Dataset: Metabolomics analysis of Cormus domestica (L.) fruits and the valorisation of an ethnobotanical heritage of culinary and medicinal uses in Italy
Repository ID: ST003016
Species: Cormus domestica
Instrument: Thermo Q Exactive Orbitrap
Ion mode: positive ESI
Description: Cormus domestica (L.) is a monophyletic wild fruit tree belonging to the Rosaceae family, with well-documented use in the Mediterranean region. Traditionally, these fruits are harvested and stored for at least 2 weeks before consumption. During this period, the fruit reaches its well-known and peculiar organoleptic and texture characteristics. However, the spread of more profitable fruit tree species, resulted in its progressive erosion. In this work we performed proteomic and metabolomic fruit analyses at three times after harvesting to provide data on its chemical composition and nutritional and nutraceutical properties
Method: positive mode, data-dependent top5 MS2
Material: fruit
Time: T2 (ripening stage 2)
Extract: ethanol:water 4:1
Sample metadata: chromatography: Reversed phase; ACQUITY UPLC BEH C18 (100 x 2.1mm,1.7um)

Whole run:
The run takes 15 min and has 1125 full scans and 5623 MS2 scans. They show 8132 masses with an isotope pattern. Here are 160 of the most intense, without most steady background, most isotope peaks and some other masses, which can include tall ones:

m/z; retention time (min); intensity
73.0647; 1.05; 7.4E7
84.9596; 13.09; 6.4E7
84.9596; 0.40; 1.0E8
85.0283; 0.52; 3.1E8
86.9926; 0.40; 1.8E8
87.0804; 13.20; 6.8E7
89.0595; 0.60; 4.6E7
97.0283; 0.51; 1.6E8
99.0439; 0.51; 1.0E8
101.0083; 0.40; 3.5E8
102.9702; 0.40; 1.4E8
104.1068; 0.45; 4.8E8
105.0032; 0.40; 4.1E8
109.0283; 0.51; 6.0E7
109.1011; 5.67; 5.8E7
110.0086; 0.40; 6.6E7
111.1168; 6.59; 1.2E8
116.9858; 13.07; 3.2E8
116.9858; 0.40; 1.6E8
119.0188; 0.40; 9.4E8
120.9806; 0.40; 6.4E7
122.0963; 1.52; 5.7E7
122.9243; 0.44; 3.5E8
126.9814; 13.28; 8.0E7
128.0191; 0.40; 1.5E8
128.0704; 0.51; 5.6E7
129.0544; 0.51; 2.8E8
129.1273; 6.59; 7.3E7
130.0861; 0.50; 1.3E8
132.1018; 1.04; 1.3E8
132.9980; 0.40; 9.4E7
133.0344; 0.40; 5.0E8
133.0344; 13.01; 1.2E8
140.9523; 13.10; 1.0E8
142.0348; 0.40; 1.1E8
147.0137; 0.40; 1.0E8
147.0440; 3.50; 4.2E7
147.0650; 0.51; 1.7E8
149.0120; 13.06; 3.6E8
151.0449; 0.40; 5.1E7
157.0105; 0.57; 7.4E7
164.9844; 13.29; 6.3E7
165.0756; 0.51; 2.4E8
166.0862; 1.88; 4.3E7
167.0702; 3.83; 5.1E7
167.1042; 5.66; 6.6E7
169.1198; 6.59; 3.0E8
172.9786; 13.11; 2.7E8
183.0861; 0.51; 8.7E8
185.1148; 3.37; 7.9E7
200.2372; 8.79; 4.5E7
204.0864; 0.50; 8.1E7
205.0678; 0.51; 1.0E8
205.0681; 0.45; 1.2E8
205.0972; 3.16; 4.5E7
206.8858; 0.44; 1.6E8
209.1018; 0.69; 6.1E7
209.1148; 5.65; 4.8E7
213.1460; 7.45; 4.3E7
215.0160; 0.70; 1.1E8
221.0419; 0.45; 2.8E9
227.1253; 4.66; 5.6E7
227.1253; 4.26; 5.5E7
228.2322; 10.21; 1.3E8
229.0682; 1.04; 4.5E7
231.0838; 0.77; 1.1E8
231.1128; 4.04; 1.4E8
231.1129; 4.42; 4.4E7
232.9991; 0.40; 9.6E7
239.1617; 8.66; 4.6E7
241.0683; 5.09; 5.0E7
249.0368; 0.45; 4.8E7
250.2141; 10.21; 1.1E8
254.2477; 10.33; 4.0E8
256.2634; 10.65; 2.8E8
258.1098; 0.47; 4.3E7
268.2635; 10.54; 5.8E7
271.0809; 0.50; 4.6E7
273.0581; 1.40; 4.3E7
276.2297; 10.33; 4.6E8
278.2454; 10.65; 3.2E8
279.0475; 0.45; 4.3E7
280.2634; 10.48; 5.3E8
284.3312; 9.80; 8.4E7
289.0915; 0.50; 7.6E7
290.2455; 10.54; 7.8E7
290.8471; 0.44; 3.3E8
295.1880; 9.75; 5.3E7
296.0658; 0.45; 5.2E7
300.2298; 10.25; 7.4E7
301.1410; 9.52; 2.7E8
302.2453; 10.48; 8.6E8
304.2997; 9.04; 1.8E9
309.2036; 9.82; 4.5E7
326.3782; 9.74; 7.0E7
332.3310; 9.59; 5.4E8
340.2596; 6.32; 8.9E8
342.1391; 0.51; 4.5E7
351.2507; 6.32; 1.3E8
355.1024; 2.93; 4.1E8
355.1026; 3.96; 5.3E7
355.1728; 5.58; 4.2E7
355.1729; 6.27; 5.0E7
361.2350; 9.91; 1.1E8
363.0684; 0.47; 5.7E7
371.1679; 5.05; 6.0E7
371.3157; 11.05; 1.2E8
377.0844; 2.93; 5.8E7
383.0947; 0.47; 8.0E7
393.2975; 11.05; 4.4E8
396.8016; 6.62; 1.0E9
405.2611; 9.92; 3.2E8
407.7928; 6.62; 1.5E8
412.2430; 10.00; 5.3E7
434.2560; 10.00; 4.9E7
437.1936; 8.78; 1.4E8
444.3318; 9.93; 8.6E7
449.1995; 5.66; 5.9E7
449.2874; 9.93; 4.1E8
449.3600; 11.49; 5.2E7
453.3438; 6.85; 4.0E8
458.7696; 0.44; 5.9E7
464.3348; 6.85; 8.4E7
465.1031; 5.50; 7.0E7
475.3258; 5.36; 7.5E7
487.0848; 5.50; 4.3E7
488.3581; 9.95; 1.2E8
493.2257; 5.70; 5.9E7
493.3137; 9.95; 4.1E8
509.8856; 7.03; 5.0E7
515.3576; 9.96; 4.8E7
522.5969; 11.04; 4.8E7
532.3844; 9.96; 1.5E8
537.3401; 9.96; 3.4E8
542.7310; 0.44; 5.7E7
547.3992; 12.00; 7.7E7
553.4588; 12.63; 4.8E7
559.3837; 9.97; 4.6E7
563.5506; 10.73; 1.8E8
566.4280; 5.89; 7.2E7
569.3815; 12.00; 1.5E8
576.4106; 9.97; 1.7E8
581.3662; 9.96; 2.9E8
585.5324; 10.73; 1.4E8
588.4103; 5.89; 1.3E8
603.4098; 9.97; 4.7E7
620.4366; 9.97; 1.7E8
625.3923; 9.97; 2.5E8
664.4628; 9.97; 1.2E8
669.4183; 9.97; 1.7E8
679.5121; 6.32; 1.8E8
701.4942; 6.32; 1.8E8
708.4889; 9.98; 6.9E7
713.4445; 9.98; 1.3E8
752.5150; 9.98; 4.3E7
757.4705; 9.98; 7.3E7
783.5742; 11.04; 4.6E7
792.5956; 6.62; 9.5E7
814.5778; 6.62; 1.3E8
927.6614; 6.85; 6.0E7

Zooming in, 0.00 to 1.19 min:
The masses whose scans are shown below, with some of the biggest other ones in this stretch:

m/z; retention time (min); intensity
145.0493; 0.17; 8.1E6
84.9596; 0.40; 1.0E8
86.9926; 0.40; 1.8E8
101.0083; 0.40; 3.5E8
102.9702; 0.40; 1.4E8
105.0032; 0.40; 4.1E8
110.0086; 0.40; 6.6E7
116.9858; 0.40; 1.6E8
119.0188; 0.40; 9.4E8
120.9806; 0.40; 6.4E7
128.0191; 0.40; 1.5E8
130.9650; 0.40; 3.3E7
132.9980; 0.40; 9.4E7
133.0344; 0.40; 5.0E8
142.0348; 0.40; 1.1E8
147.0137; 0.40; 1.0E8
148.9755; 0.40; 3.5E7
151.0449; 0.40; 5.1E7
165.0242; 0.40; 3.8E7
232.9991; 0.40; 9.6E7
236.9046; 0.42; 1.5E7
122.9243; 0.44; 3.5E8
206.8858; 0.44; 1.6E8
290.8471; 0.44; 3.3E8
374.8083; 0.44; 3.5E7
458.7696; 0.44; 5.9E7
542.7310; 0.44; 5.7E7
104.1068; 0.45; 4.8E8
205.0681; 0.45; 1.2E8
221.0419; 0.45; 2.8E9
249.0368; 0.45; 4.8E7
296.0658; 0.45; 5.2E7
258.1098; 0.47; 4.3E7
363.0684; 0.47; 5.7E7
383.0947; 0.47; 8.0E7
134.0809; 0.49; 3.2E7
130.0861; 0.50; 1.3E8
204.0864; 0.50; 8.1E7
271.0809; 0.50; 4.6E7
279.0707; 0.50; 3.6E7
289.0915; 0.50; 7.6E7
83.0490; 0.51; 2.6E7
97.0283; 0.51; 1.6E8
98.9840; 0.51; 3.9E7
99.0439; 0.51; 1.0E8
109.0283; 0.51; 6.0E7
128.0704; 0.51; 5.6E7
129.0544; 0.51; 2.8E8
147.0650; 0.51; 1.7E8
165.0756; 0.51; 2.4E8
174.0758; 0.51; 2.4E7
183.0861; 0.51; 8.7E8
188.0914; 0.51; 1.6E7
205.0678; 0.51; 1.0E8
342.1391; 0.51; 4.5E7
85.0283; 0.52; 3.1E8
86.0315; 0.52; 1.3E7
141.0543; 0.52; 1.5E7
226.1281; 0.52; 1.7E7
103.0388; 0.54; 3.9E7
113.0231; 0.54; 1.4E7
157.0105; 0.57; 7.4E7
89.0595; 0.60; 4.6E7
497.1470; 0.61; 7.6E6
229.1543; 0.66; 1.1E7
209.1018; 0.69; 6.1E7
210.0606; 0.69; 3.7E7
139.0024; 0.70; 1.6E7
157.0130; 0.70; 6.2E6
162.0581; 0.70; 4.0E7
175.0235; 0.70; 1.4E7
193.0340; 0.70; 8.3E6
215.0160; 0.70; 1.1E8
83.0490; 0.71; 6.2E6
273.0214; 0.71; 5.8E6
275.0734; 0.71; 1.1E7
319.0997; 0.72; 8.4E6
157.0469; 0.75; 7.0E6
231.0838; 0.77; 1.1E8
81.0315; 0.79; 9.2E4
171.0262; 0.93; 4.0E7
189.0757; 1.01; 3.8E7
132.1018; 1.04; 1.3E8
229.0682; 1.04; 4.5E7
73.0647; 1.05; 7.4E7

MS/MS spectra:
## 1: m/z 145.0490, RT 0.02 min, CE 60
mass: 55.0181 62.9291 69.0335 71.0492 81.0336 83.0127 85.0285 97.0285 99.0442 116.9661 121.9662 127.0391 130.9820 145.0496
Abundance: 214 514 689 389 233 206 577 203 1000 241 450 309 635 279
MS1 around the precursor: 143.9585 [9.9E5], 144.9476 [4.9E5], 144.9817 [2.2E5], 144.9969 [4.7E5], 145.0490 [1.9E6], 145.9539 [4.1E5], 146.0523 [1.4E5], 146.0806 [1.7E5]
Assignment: Composition C6H9O4+; not identified further.
Assigned peaks:
- 145.0496 = C6H9O4+ (precursor)
- 127.0391 = C6H7O3+ loss of H2O
- 99.0442 = C5H7O2+ loss of CH2O2
- 97.0285 = C5H5O2+ loss of CH4O2
- 85.0285 = C4H5O2+ loss of C2H4O2
- 83.0127 = C4H3O2+ loss of C2H6O2
- 81.0336 = C5H5O+ loss of CH2O2 + H2O
- 71.0492 = C4H7O+ loss of C2H2O3
- 69.0335 = C4H5O+ loss of C2H4O3
- 55.0181 = C3H3O+ loss of C3H6O3

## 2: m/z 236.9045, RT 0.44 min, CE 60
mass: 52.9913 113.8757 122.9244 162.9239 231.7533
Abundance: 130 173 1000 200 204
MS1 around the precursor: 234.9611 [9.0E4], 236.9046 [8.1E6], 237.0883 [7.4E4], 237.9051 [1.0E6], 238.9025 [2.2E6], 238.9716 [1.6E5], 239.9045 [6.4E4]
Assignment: Reads as inorganic or metal-containing ion.

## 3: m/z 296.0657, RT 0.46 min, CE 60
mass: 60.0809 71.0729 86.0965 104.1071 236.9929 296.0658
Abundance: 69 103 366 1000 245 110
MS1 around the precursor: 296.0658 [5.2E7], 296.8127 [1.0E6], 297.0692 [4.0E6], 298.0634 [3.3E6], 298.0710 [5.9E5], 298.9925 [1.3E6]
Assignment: C8H20NO6P, seen as [M+K]+; assigned to Glycero-3-phosphocholine, C[N+](C)(C)CCOP(=O)([O-])OCC(O)CO. Class: Glycerophospholipids.
Assigned peaks:
- 296.0658 = C8H20KNO6P+ (precursor)
- 236.9929 = C5H11KO6P+ from *CCOP(=O)([O-])OCC(O)CO
- 104.1071 = C5H14NO+ choline
- 86.0965 = C5H12N+
- 60.0809 = C3H10N+ protonated trimethylamine
Candidates for C8H20NO6P [M+K]+, with the chance of each:
- 94% Glycero-3-phosphocholine, C[N+](C)(C)CCOP(=O)([O-])OCC(O)CO
- 6% none of these

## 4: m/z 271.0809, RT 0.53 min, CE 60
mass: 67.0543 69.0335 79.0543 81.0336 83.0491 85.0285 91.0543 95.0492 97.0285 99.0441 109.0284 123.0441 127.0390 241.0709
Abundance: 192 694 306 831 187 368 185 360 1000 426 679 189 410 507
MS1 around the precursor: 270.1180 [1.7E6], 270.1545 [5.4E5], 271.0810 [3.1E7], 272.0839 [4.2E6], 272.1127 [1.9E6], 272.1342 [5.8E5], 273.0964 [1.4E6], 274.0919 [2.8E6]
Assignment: Composition C12H15O7+; not identified further.
Assigned peaks:
- 241.0709 = C11H13O6+ loss of CH2O
- 127.0390 = C6H7O3+
- 123.0441 = C7H7O2+
- 109.0284 = C6H5O2+
- 99.0441 = C5H7O2+
- 97.0285 = C5H5O2+
- 95.0492 = C6H7O+
- 91.0543 = C7H7+
- 85.0285 = C4H5O2+
- 83.0491 = C5H7O+
- 81.0336 = C5H5O+
- 79.0543 = C6H7+
- 69.0335 = C4H5O+
- 67.0543 = C5H7+

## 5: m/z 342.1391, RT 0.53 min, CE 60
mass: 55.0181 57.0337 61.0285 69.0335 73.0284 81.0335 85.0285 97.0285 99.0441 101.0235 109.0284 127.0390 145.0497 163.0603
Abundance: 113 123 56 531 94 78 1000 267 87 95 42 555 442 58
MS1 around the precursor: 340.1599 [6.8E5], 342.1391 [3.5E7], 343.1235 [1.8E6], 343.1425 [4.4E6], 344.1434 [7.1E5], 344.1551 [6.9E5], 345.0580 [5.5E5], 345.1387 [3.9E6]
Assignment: Likely formula C12H20O10 ([M+NH4]+, ion C12H24NO10+).
Assigned peaks:
- 163.0603 = C6H11O5+
- 145.0497 = C6H9O4+
- 127.0390 = C6H7O3+
- 109.0284 = C6H5O2+
- 101.0235 = C4H5O3+
- 99.0441 = C5H7O2+
- 97.0285 = C5H5O2+
- 85.0285 = C4H5O2+
- 81.0335 = C5H5O+
- 73.0284 = C3H5O2+
- 69.0335 = C4H5O+
- 61.0285 = C2H5O2+
- 57.0337 = C3H5O+
- 55.0181 = C3H3O+
Candidates for C12H20O10 [M+NH4]+, with the chance of each:
- 11% bis-fructose 2',1:2,1'-dianhydride, OCC1OC2(COC3(CO2)OC(CO)C(O)C3O)C(O)C1O
- 10% OCC1OC(O)C(O)C(O)C1OC1OC2COC(C2O)C1O
- 10% OCC1OC2OCC3(OCC(O)C(O)C3O)OC2C(O)C1O
- 10% OCC1OC2OC3C(OC(CO)C(O)C3O)OC2C(O)C1O
- 9% OCC1OC2OCC3(OC(CO)C(O)C3O)OC2C(O)C1O
- 50% none of these

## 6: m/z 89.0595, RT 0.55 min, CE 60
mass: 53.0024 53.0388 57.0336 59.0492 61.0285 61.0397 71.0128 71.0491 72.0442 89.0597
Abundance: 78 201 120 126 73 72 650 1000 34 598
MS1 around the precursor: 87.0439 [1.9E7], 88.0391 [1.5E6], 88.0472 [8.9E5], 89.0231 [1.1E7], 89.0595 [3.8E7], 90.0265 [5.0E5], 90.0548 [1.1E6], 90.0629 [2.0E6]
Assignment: Likely formula C4H8O2 ([M+H]+, ion C4H9O2+).
Assigned peaks:
- 89.0597 = C4H9O2+ (precursor)
- 71.0491 = C4H7O+ loss of H2O
- 61.0285 = C2H5O2+ loss of C2H4
- 59.0492 = C3H7O+ loss of CH2O
- 57.0336 = C3H5O+ loss of CH4O
- 53.0388 = C4H5+ loss of 2 H2O
Candidates for C4H8O2 [M+H]+, with the chance of each:
- 35% isobutanoate, CC(C)C(=O)O
- 6% 2-hydroxy-2-methylpropanal, CC(C)(O)C=O
- 5% 1-Hydroxybutan-2-one, CCC(=O)CO
- 4% but-2-ene-1,4-diol, OCC=CCO
- 3% 1,4-Dioxane, C1COCCO1
- 47% none of these

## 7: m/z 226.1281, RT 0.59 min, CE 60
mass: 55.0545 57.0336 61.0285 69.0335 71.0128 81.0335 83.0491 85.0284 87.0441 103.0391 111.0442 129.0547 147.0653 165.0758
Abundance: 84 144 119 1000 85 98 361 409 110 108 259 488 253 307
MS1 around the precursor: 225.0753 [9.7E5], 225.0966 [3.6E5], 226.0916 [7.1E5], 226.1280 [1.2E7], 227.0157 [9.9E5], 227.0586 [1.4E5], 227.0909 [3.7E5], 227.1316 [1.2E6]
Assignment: Composition C8H20NO6+; not identified further.
Assigned peaks:
- 165.0758 = C6H13O5+ loss of C2H7NO
- 147.0653 = C6H11O4+
- 129.0547 = C6H9O3+
- 111.0442 = C6H7O2+
- 103.0391 = C4H7O3+
- 87.0441 = C4H7O2+
- 85.0284 = C4H5O2+
- 83.0491 = C5H7O+
- 81.0335 = C5H5O+
- 71.0128 = C3H3O2+
- 69.0335 = C4H5O+
- 61.0285 = C2H5O2+
- 57.0336 = C3H5O+
- 55.0545 = C4H7+

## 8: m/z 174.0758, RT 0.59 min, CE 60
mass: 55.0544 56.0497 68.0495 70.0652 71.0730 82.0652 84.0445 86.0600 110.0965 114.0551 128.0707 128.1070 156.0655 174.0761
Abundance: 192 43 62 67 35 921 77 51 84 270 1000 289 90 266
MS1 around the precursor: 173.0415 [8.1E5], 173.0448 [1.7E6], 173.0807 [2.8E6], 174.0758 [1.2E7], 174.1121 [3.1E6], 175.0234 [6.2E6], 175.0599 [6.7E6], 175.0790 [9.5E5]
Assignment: Likely formula C7H11NO4 ([M+H]+, ion C7H12NO4+).
Assigned peaks:
- 174.0761 = C7H12NO4+ (precursor)
- 156.0655 = C7H10NO3+ loss of H2O
- 128.0707 = C6H10NO2+ loss of CH2O2
- 114.0551 = C5H8NO2+ loss of C2H4O2
- 86.0600 = C4H8NO+ loss of C3H4O3
- 84.0445 = C4H6NO+ loss of C3H6O3
- 82.0652 = C5H8N+ loss of C2H4O4
- 70.0652 = C4H8N+
- 68.0495 = C4H6N+
- 56.0497 = C3H6N+
- 55.0544 = C4H7+

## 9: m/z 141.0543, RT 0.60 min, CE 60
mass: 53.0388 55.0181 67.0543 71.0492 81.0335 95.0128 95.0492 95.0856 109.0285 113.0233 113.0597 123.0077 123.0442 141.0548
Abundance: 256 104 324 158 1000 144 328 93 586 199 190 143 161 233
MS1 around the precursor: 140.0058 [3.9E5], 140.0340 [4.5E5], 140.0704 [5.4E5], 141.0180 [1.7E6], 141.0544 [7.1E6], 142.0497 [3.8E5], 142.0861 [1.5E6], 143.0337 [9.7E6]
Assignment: Composition C7H9O3+; not identified further.
Assigned peaks:
- 141.0548 = C7H9O3+ (precursor)
- 123.0442 = C7H7O2+ loss of H2O
- 113.0597 = C6H9O2+ loss of CO
- 113.0233 = C5H5O3+ loss of C2H4
- 109.0285 = C6H5O2+ loss of CH4O
- 95.0492 = C6H7O+ loss of CH2O2
- 95.0128 = C5H3O2+ loss of C2H6O
- 81.0335 = C5H5O+ loss of C2H4O2
- 71.0492 = C4H7O+ loss of C3H2O2
- 67.0543 = C5H7+ loss of C2H2O3
- 55.0181 = C3H3O+ loss of C4H6O2
- 53.0388 = C4H5+ loss of C3H4O3

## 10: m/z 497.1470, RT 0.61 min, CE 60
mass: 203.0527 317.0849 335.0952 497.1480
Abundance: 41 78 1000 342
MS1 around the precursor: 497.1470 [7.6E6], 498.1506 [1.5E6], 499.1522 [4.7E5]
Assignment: Likely formula C17H30O15 ([M+Na]+, ion C17H30NaO15+). Class: Organooxygen compounds.
Assigned peaks:
- 497.1480 = C17H30NaO15+ (precursor)
- 335.0952 = C11H20NaO10+
- 317.0849 = C11H18NaO9+
- 203.0527 = C6H12NaO6+

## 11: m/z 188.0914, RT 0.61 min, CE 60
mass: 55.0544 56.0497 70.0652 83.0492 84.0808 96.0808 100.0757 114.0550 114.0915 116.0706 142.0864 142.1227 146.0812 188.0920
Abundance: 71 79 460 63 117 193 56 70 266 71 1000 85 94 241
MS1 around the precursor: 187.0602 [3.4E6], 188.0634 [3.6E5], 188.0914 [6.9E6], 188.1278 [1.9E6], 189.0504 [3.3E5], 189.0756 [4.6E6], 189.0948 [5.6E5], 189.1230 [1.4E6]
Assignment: Likely formula C8H13NO4 ([M+H]+, ion C8H14NO4+). Class: Carboxylic acids and derivatives.
Assigned peaks:
- 188.0920 = C8H14NO4+ (precursor)
- 146.0812 = C6H12NO3+ loss of C2H2O
- 142.0864 = C7H12NO2+ loss of CH2O2
- 116.0706 = C5H10NO2+ loss of C3H4O2
- 114.0915 = C6H12NO+ loss of C2H2O3
- 114.0550 = C5H8NO2+ loss of C3H6O2
- 100.0757 = C5H10NO+ loss of C3H4O3
- 96.0808 = C6H10N+ loss of C2H4O4
- 84.0808 = C5H10N+
- 83.0492 = C5H7O+
- 70.0652 = C4H8N+
- 56.0497 = C3H6N+
- 55.0544 = C4H7+

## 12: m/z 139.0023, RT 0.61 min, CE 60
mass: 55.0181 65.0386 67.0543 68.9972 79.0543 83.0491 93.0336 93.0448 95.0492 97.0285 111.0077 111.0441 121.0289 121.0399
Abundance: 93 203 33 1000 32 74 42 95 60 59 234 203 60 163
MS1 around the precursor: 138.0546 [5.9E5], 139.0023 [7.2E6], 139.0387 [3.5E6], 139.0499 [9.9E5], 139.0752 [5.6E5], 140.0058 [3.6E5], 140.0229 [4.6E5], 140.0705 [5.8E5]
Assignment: Composition C6H3O4+; not identified further.
Assigned peaks:
- 111.0077 = C5H3O3+ loss of CO
- 68.9972 = C3HO2+ loss of C3H2O2
- 55.0181 = C3H3O+ loss of C3O3
Candidates for C6H4O5 [M+H-H2O]+, with the chance of each:
- 7% 4-hydroxy-6-oxopyran-3-carboxylic acid, O=C(O)c1coc(=O)cc1O
- 7% 2-hydroxy-6-oxopyran-4-carboxylic acid, O=C(O)c1cc(O)oc(=O)c1
- 7% 4-hydroxy-6-oxopyran-2-carboxylic acid, O=C(O)c1cc(O)cc(=O)o1
- 79% none of these

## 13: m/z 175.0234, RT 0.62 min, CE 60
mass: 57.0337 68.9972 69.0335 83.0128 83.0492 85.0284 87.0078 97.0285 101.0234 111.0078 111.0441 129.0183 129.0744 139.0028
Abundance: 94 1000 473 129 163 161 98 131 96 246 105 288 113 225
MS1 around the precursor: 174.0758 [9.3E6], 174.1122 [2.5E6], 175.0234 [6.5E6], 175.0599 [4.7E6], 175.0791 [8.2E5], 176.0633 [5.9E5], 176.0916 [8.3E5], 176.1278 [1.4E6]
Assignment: Composition C6H7O6+; not identified further.
Assigned peaks:
- 129.0183 = C5H5O4+ loss of CH2O2
- 111.0078 = C5H3O3+ loss of CH2O2 + H2O
- 101.0234 = C4H5O3+ loss of C2H2O3
- 97.0285 = C5H5O2+ loss of CH2O4
- 87.0078 = C3H3O3+ loss of C3H4O3
- 85.0284 = C4H5O2+ loss of C2H2O4
- 83.0128 = C4H3O2+ loss of C2H4O4
- 69.0335 = C4H5O+
- 68.9972 = C3HO2+
- 57.0337 = C3H5O+

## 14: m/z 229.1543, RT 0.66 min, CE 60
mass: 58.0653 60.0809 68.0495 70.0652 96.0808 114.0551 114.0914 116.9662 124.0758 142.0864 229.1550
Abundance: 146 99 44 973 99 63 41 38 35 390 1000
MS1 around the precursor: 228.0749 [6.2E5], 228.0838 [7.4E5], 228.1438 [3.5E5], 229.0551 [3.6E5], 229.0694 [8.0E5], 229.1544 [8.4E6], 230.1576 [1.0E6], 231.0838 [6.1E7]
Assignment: Composition C11H21N2O3+; not identified further. Class: Carboxylic acids and derivatives.
Assigned peaks:
- 229.1550 = C11H21N2O3+ (precursor)
- 142.0864 = C7H12NO2+ loss of C4H9NO
- 114.0914 = C6H12NO+
- 114.0551 = C5H8NO2+
- 96.0808 = C6H10N+
- 70.0652 = C4H8N+
- 68.0495 = C4H6N+
- 60.0809 = C3H10N+
- 58.0653 = C3H8N+

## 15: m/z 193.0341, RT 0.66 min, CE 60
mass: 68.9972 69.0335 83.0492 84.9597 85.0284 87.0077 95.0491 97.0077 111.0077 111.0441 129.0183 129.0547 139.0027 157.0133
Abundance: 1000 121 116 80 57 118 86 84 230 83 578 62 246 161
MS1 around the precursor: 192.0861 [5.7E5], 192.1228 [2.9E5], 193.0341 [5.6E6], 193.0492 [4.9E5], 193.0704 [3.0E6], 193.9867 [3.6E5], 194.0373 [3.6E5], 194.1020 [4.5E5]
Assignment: C6H8O7, [M+H]+: Citric acid or an isomer (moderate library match). C(C(=O)O)C(O)(CC(=O)O)C(=O)O.
Assigned peaks:
- 129.0183 = C5H5O4+ loss of CH2O2 + H2O
- 111.0077 = C5H3O3+
- 87.0077 = C3H3O3+
- 68.9972 = C3HO2+

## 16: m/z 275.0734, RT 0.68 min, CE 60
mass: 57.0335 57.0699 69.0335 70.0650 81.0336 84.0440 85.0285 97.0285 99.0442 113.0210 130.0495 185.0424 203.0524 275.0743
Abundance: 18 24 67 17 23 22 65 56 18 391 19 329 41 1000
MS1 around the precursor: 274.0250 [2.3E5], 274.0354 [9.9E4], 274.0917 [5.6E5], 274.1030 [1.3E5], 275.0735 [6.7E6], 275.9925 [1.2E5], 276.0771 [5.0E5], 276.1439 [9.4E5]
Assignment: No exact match. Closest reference: 3-[4-methoxy-2-[(2S,3R,4S,5S,6R)-3,4,5-trihydroxy-6-(hydroxymethyl)oxan-2-yl]oxyphenyl]prop-2-enoic acid, COc1ccc(C=CC(=O)O)c(OC2OC(CO)C(O)C(O)C2O)c1 ([M+Na]+ 379.1000), shifted by -104.0262 (-C7H4O). Likely C9H16O8, observed as [M+Na]+. Treat the relationship as a lead only.
Assigned peaks:
- 275.0743 = C9H16NaO8+ (precursor)
- 203.0524 = C6H12NaO6+ loss of C3H4O2
- 185.0424 = C6H10NaO5+ loss of C3H6O3
- 113.0210 = C3H6NaO3+
- 99.0442 = C5H7O2+
- 97.0285 = C5H5O2+
- 85.0285 = C4H5O2+
- 69.0335 = C4H5O+

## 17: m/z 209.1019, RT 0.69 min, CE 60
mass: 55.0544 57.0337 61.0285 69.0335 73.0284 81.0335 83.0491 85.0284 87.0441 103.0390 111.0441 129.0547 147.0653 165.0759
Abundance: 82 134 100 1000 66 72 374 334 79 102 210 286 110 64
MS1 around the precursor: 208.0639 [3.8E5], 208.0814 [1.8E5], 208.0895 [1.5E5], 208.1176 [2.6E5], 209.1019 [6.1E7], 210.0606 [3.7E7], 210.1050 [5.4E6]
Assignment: Likely formula C8H16O6 ([M+H]+, ion C8H17O6+).
Assigned peaks:
- 165.0759 = C6H13O5+ loss of C2H4O
- 147.0653 = C6H11O4+ loss of C2H6O2
- 129.0547 = C6H9O3+
- 111.0441 = C6H7O2+
- 103.0390 = C4H7O3+
- 87.0441 = C4H7O2+
- 85.0284 = C4H5O2+
- 83.0491 = C5H7O+
- 81.0335 = C5H5O+
- 73.0284 = C3H5O2+
- 69.0335 = C4H5O+
- 61.0285 = C2H5O2+
- 57.0337 = C3H5O+
- 55.0544 = C4H7+
Candidates, with the chance of each:
- 42% 6-ethenoxyhexane-1,2,3,4,5-pentol, C=COCC(O)C(O)C(O)C(O)CO as [M+H]+
- 9% 6-(1-hydroxyethoxy)hexane-1,2,3,4,5-pentol, CC(O)OCC(O)C(O)C(O)C(O)CO as [M+H-H2O]+
- 8% CC1OCC(O)C(C(O)C(O)CO)O1 as [M+H]+
- 41% none of these

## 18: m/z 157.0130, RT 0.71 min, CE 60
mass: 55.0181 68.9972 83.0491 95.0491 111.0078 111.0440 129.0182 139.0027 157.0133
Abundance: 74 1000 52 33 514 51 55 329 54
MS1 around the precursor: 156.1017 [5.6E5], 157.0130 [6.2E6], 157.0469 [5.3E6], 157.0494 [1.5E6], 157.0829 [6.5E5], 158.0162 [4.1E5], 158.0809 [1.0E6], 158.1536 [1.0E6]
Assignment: Elutes with scan 15, and the two masses fit one molecule, C6H8O7, as [M+H]+ there and [M+H-2H2O]+ here. So this ion is probably C6H5O5+.
Assigned peaks:
- 157.0133 = C6H5O5+ (precursor)
- 129.0182 = C5H5O4+ loss of CO
- 111.0078 = C5H3O3+ loss of CH2O2
- 68.9972 = C3HO2+ loss of C3H4O3
- 55.0181 = C3H3O+
Candidates for C6H4O5 [M+H]+, with the chance of each:
- 9% 4-hydroxy-6-oxopyran-2-carboxylic acid, O=C(O)c1cc(O)cc(=O)o1
- 9% 2-hydroxy-6-oxopyran-4-carboxylic acid, O=C(O)c1cc(O)oc(=O)c1
- 6% 4-hydroxy-6-oxopyran-3-carboxylic acid, O=C(O)c1coc(=O)cc1O
- 76% none of these

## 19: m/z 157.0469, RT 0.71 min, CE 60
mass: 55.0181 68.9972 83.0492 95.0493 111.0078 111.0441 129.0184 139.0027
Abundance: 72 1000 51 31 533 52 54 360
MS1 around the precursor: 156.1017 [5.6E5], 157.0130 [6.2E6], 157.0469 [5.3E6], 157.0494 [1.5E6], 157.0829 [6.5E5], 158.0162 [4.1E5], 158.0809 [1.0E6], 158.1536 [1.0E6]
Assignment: Tentative composition C5H10NaO4+. This ion alone may not settle the call. The spectrum may be mixed.
Assigned peaks:
- 83.0492 = C5H7O+
- 68.9972 = C3HO2+
- 55.0181 = C3H3O+

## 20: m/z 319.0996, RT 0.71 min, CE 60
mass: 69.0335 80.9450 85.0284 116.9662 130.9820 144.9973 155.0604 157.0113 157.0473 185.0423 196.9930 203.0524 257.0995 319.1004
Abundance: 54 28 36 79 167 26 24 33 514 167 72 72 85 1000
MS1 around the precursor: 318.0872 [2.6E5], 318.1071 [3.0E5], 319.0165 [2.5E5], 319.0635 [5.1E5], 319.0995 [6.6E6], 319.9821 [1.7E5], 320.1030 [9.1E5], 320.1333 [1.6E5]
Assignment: Likely formula C11H20O9 ([M+Na]+, ion C11H20NaO9+).
Assigned peaks:
- 319.1004 = C11H20NaO9+ (precursor)
- 257.0995 = C10H18NaO6+ loss of CH2O3
- 203.0524 = C6H12NaO6+
- 185.0423 = C6H10NaO5+
- 157.0473 = C5H10NaO4+
- 157.0113 = C4H6NaO5+
- 85.0284 = C4H5O2+
- 69.0335 = C4H5O+

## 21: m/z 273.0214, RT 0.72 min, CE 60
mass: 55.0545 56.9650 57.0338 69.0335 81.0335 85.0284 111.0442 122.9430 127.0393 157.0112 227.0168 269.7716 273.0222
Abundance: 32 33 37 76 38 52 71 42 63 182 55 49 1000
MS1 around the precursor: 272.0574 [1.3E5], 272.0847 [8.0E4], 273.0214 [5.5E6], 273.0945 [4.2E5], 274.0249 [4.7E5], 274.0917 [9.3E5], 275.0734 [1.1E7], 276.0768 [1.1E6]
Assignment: The ion is best explained as C14H9O4S+.
Assigned peaks:
- 273.0222 = C14H9O4S+ (precursor)
- 227.0168 = C13H7O2S+ loss of CH2O2

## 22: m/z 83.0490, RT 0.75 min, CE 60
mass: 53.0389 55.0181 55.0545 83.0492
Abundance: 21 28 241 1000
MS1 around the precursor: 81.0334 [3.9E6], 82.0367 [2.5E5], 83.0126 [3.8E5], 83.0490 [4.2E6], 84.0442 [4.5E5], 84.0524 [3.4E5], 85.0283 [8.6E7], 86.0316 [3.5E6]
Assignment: This mass peaks at the same time as that of scan 4, whose fragments include this mass, so it may be a piece formed before the scan. Without that clue: Composition C5H7O+; not identified further.
Assigned peaks:
- 83.0492 = C5H7O+ (precursor)
- 55.0545 = C4H7+ loss of CO
- 55.0181 = C3H3O+ loss of C2H4
- 53.0389 = C4H5+ loss of CH2O

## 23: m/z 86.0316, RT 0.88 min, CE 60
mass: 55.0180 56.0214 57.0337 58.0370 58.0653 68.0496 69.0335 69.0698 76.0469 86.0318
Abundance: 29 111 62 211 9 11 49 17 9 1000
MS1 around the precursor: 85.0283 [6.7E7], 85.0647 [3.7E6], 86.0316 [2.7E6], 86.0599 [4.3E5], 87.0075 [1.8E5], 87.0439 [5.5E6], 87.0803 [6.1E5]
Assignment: Composition C4H5O2+; not identified further. The selected precursor is its M+1 isotope peak.

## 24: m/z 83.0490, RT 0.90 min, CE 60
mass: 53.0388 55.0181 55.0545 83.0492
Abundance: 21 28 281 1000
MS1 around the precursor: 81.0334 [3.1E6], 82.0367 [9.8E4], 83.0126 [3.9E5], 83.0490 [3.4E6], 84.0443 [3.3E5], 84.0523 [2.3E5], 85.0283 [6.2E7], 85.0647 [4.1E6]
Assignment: This mass peaks at the same time as that of scan 17, which has this ion among its fragments, so it may be a piece broken off in the ion source. From this scan alone: Composition C5H7O+; not identified further.
Assigned peaks:
- 83.0492 = C5H7O+ (precursor)
- 55.0545 = C4H7+ loss of CO
- 55.0181 = C3H3O+ loss of C2H4
- 53.0388 = C4H5+ loss of CH2O

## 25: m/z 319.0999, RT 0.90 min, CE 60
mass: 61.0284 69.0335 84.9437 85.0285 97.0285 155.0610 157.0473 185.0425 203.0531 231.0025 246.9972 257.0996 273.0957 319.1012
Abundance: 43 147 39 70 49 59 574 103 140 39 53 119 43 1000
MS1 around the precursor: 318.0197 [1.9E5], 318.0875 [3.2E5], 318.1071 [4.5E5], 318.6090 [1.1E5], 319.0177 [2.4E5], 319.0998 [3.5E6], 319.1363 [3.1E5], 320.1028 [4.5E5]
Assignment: Likely formula C11H20O9 ([M+Na]+, ion C11H20NaO9+).
Assigned peaks:
- 319.1012 = C11H20NaO9+ (precursor)
- 257.0996 = C10H18NaO6+ loss of CH2O3
- 203.0531 = C6H12NaO6+
- 185.0425 = C6H10NaO5+
- 157.0473 = C5H10NaO4+
- 97.0285 = C5H5O2+
- 85.0285 = C4H5O2+
- 69.0335 = C4H5O+
- 61.0284 = C2H5O2+

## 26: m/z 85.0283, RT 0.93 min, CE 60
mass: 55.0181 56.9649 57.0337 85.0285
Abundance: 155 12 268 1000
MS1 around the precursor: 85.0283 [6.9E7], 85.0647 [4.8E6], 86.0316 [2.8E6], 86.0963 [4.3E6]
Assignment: Composition C4H5O2+; not identified further. Possibly formed in the source.
Assigned peaks:
- 85.0285 = C4H5O2+ (precursor)
- 57.0337 = C3H5O+ loss of CO
- 55.0181 = C3H3O+ loss of CH2O

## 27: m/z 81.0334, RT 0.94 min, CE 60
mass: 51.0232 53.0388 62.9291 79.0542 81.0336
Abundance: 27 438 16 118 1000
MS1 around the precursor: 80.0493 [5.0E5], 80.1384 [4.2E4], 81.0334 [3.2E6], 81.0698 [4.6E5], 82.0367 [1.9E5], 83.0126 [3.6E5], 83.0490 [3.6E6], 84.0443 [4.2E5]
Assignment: Composition C5H5O+; not identified further.
Assigned peaks:
- 81.0336 = C5H5O+ (precursor)
- 53.0388 = C4H5+ loss of CO
- 51.0232 = C4H3+ loss of CH2O

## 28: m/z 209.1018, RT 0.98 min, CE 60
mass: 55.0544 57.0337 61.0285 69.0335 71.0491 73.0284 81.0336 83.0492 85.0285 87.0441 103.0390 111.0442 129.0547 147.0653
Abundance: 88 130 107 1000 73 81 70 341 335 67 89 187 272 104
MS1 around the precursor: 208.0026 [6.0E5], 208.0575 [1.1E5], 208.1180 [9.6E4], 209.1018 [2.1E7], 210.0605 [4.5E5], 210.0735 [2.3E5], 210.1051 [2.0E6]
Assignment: Likely formula C8H16O6 ([M+H]+, ion C8H17O6+).
Assigned peaks:
- 147.0653 = C6H11O4+ loss of C2H6O2
- 129.0547 = C6H9O3+
- 111.0442 = C6H7O2+
- 103.0390 = C4H7O3+
- 87.0441 = C4H7O2+
- 85.0285 = C4H5O2+
- 83.0492 = C5H7O+
- 81.0336 = C5H5O+
- 73.0284 = C3H5O2+
- 71.0491 = C4H7O+
- 69.0335 = C4H5O+
- 61.0285 = C2H5O2+
- 57.0337 = C3H5O+
- 55.0544 = C4H7+
Candidates, with the chance of each:
- 42% 6-ethenoxyhexane-1,2,3,4,5-pentol, C=COCC(O)C(O)C(O)C(O)CO as [M+H]+
- 9% 6-(1-hydroxyethoxy)hexane-1,2,3,4,5-pentol, CC(O)OCC(O)C(O)C(O)C(O)CO as [M+H-H2O]+
- 8% CC1OCC(O)C(C(O)C(O)CO)O1 as [M+H]+
- 41% none of these

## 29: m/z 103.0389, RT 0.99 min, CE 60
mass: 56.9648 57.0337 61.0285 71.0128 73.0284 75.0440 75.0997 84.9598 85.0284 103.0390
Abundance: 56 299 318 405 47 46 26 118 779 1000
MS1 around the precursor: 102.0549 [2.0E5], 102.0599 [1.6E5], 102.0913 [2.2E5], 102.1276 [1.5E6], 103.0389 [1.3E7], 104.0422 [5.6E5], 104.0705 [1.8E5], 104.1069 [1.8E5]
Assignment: Composition C4H7O3+; not identified further. Possibly formed in the source.
Assigned peaks:
- 103.0390 = C4H7O3+ (precursor)
- 85.0284 = C4H5O2+ loss of H2O
- 75.0440 = C3H7O2+ loss of CO
- 73.0284 = C3H5O2+ loss of CH2O
- 71.0128 = C3H3O2+ loss of CH4O
- 61.0285 = C2H5O2+ loss of C2H2O
- 57.0337 = C3H5O+ loss of CH2O2

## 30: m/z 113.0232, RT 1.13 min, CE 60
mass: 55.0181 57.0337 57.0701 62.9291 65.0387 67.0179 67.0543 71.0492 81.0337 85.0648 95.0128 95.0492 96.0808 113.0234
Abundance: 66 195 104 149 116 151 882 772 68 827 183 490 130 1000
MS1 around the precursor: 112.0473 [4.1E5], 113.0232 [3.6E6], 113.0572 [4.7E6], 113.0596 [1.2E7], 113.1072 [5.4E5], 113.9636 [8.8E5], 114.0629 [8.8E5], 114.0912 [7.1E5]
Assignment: This mass peaks at the same time as that of scan 9, which has this ion among its fragments, so it may be a piece broken off in the ion source. Without that clue: Likely formula C5H4O3 ([M+H]+, ion C5H5O3+). Much of the strong signal is not assigned to this ion. The spectrum may be mixed.

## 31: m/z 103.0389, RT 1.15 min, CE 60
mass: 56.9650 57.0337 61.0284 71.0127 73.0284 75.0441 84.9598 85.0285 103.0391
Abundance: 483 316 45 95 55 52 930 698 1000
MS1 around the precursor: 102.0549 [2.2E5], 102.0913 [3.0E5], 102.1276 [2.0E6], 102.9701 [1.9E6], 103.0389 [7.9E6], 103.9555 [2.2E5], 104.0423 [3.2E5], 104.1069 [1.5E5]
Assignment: Likely formula C4H6O3 ([M+H]+, ion C4H7O3+).

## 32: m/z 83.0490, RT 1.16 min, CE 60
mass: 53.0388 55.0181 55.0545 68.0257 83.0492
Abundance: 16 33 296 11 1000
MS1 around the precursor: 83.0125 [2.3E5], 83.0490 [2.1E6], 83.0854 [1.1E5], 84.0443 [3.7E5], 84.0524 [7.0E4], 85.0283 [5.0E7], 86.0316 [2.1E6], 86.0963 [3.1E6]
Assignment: This mass peaks at the same time as that of scan 17, whose fragments include this mass, so it may be a piece formed before the scan. Going by this scan only: Composition C5H7O+; not identified further.
Assigned peaks:
- 83.0492 = C5H7O+ (precursor)
- 55.0545 = C4H7+ loss of CO
- 55.0181 = C3H3O+ loss of C2H4
- 53.0388 = C4H5+ loss of CH2O

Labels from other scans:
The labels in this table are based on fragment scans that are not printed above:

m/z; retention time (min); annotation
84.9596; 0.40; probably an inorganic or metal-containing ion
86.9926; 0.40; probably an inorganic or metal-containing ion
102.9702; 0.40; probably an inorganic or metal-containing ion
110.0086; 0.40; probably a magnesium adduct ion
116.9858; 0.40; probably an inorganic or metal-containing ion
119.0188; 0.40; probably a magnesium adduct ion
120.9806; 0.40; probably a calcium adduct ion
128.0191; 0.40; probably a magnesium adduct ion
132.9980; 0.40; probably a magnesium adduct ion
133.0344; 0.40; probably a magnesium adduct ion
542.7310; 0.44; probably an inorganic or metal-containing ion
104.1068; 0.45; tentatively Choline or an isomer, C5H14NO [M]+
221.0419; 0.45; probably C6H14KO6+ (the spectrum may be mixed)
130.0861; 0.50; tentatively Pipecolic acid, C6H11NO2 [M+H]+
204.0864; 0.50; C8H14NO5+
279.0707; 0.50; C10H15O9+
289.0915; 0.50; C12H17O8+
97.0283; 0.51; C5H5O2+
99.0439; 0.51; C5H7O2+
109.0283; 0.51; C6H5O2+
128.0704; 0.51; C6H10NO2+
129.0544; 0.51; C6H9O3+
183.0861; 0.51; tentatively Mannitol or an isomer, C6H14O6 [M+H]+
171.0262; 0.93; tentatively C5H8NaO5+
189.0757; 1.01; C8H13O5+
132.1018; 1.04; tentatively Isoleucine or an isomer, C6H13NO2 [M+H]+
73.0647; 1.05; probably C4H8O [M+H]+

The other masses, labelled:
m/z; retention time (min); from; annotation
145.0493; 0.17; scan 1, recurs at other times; C6H9O4+ (perhaps background, or a peak's tail)
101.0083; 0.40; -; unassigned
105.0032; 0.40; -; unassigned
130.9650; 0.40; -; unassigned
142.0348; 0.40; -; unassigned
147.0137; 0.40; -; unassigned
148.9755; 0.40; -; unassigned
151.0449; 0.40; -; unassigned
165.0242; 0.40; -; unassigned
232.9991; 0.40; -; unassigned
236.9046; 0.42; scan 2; probably an inorganic or metal-containing ion
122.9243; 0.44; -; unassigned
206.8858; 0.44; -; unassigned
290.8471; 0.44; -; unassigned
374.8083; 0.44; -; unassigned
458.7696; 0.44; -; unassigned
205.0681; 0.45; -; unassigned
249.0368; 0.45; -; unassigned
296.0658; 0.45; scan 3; Glycero-3-phosphocholine, C8H20NO6P [M+K]+
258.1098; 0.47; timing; probably [M+H]+ of the molecule that gives 296.0658 (Glycero-3-phosphocholine)
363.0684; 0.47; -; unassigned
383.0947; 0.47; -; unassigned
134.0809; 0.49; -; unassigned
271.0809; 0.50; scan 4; C12H15O7+
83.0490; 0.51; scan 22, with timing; C5H7O+, probably an in-source fragment of the molecule that gives 226.1281 (C8H20NO6+)
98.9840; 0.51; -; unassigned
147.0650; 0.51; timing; probably [M+H-2H2O]+ of the molecule that gives 183.0861 (tentatively Mannitol or an isomer)
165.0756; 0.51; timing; probably [M+H-H2O]+ of the molecule that gives 183.0861 (tentatively Mannitol or an isomer)
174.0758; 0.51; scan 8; probably C7H11NO4 [M+H]+
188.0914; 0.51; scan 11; probably C8H13NO4 [M+H]+
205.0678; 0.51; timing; probably [M+Na]+ of the molecule that gives 183.0861 (tentatively Mannitol or an isomer)
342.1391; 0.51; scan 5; probably C12H20O10 [M+NH4]+
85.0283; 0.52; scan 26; C4H5O2+
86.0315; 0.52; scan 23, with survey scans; probably an isotope peak of 85.0283
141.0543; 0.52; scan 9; C7H9O3+
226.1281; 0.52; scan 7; C8H20NO6+
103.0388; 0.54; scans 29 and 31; probably C4H6O3 [M+H]+
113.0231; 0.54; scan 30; probably C5H4O3 [M+H]+ (the spectrum may be mixed)
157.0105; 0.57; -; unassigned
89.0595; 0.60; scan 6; probably C4H8O2 [M+H]+
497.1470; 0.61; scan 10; probably C17H30O15 [M+Na]+
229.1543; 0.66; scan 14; C11H21N2O3+
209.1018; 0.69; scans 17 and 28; probably C8H16O6 [M+H]+
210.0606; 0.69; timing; probably [M+NH4]+ of the molecule that gives 193.0340 (tentatively Citric acid or an isomer)
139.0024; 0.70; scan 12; C6H3O4+
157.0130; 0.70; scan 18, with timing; probably [M+H-2H2O]+ of the molecule that gives 193.0340 (tentatively Citric acid or an isomer)
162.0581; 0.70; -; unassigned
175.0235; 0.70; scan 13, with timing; probably [M+H-H2O]+ of the molecule that gives 193.0340 (tentatively Citric acid or an isomer)
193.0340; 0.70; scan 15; tentatively Citric acid or an isomer, C6H8O7 [M+H]+
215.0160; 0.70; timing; probably [M+Na]+ of the molecule that gives 193.0340 (tentatively Citric acid or an isomer)
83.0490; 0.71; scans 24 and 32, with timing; C5H7O+, probably an in-source fragment of the molecule that gives 209.1018 (C8H16O6)
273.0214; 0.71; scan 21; C14H9O4S+
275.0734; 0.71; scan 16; probably C9H16O8 [M+Na]+
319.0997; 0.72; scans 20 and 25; probably C11H20O9 [M+Na]+
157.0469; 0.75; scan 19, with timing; C5H10NaO4+, probably an in-source fragment of the molecule that gives 319.0997 (C11H20O9)
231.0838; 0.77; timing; probably [M+Na]+ of the molecule that gives 209.1018 (C8H16O6)
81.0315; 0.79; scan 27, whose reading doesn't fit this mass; unassigned
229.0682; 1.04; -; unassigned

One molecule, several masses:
- At 0.45 min, 2 masses probably come from one molecule, Glycero-3-phosphocholine (C8H20NO6P): 296.0658 [M+K]+ and 258.1098 [M+H]+.
- At 0.51 min, 4 masses probably come from one molecule, tentatively Mannitol or an isomer (C6H14O6): 183.0861 [M+H]+, 205.0678 [M+Na]+, 165.0756 [M+H-H2O]+ and 147.0650 [M+H-2H2O]+.
- At 0.69 min, 3 masses probably come from one molecule, C8H16O6: 209.1018 [M+H]+, 231.0838 [M+Na]+ and 83.0490 fragment.
- At 0.70 min, 5 masses probably come from one molecule, tentatively Citric acid or an isomer (C6H8O7): 193.0340 [M+H]+, 215.0160 [M+Na]+, 210.0606 [M+NH4]+, 175.0235 [M+H-H2O]+ and 157.0130 [M+H-2H2O]+.
- At 0.72 min, 2 masses probably come from one molecule, C11H20O9: 319.0997 [M+Na]+ and 157.0469 fragment.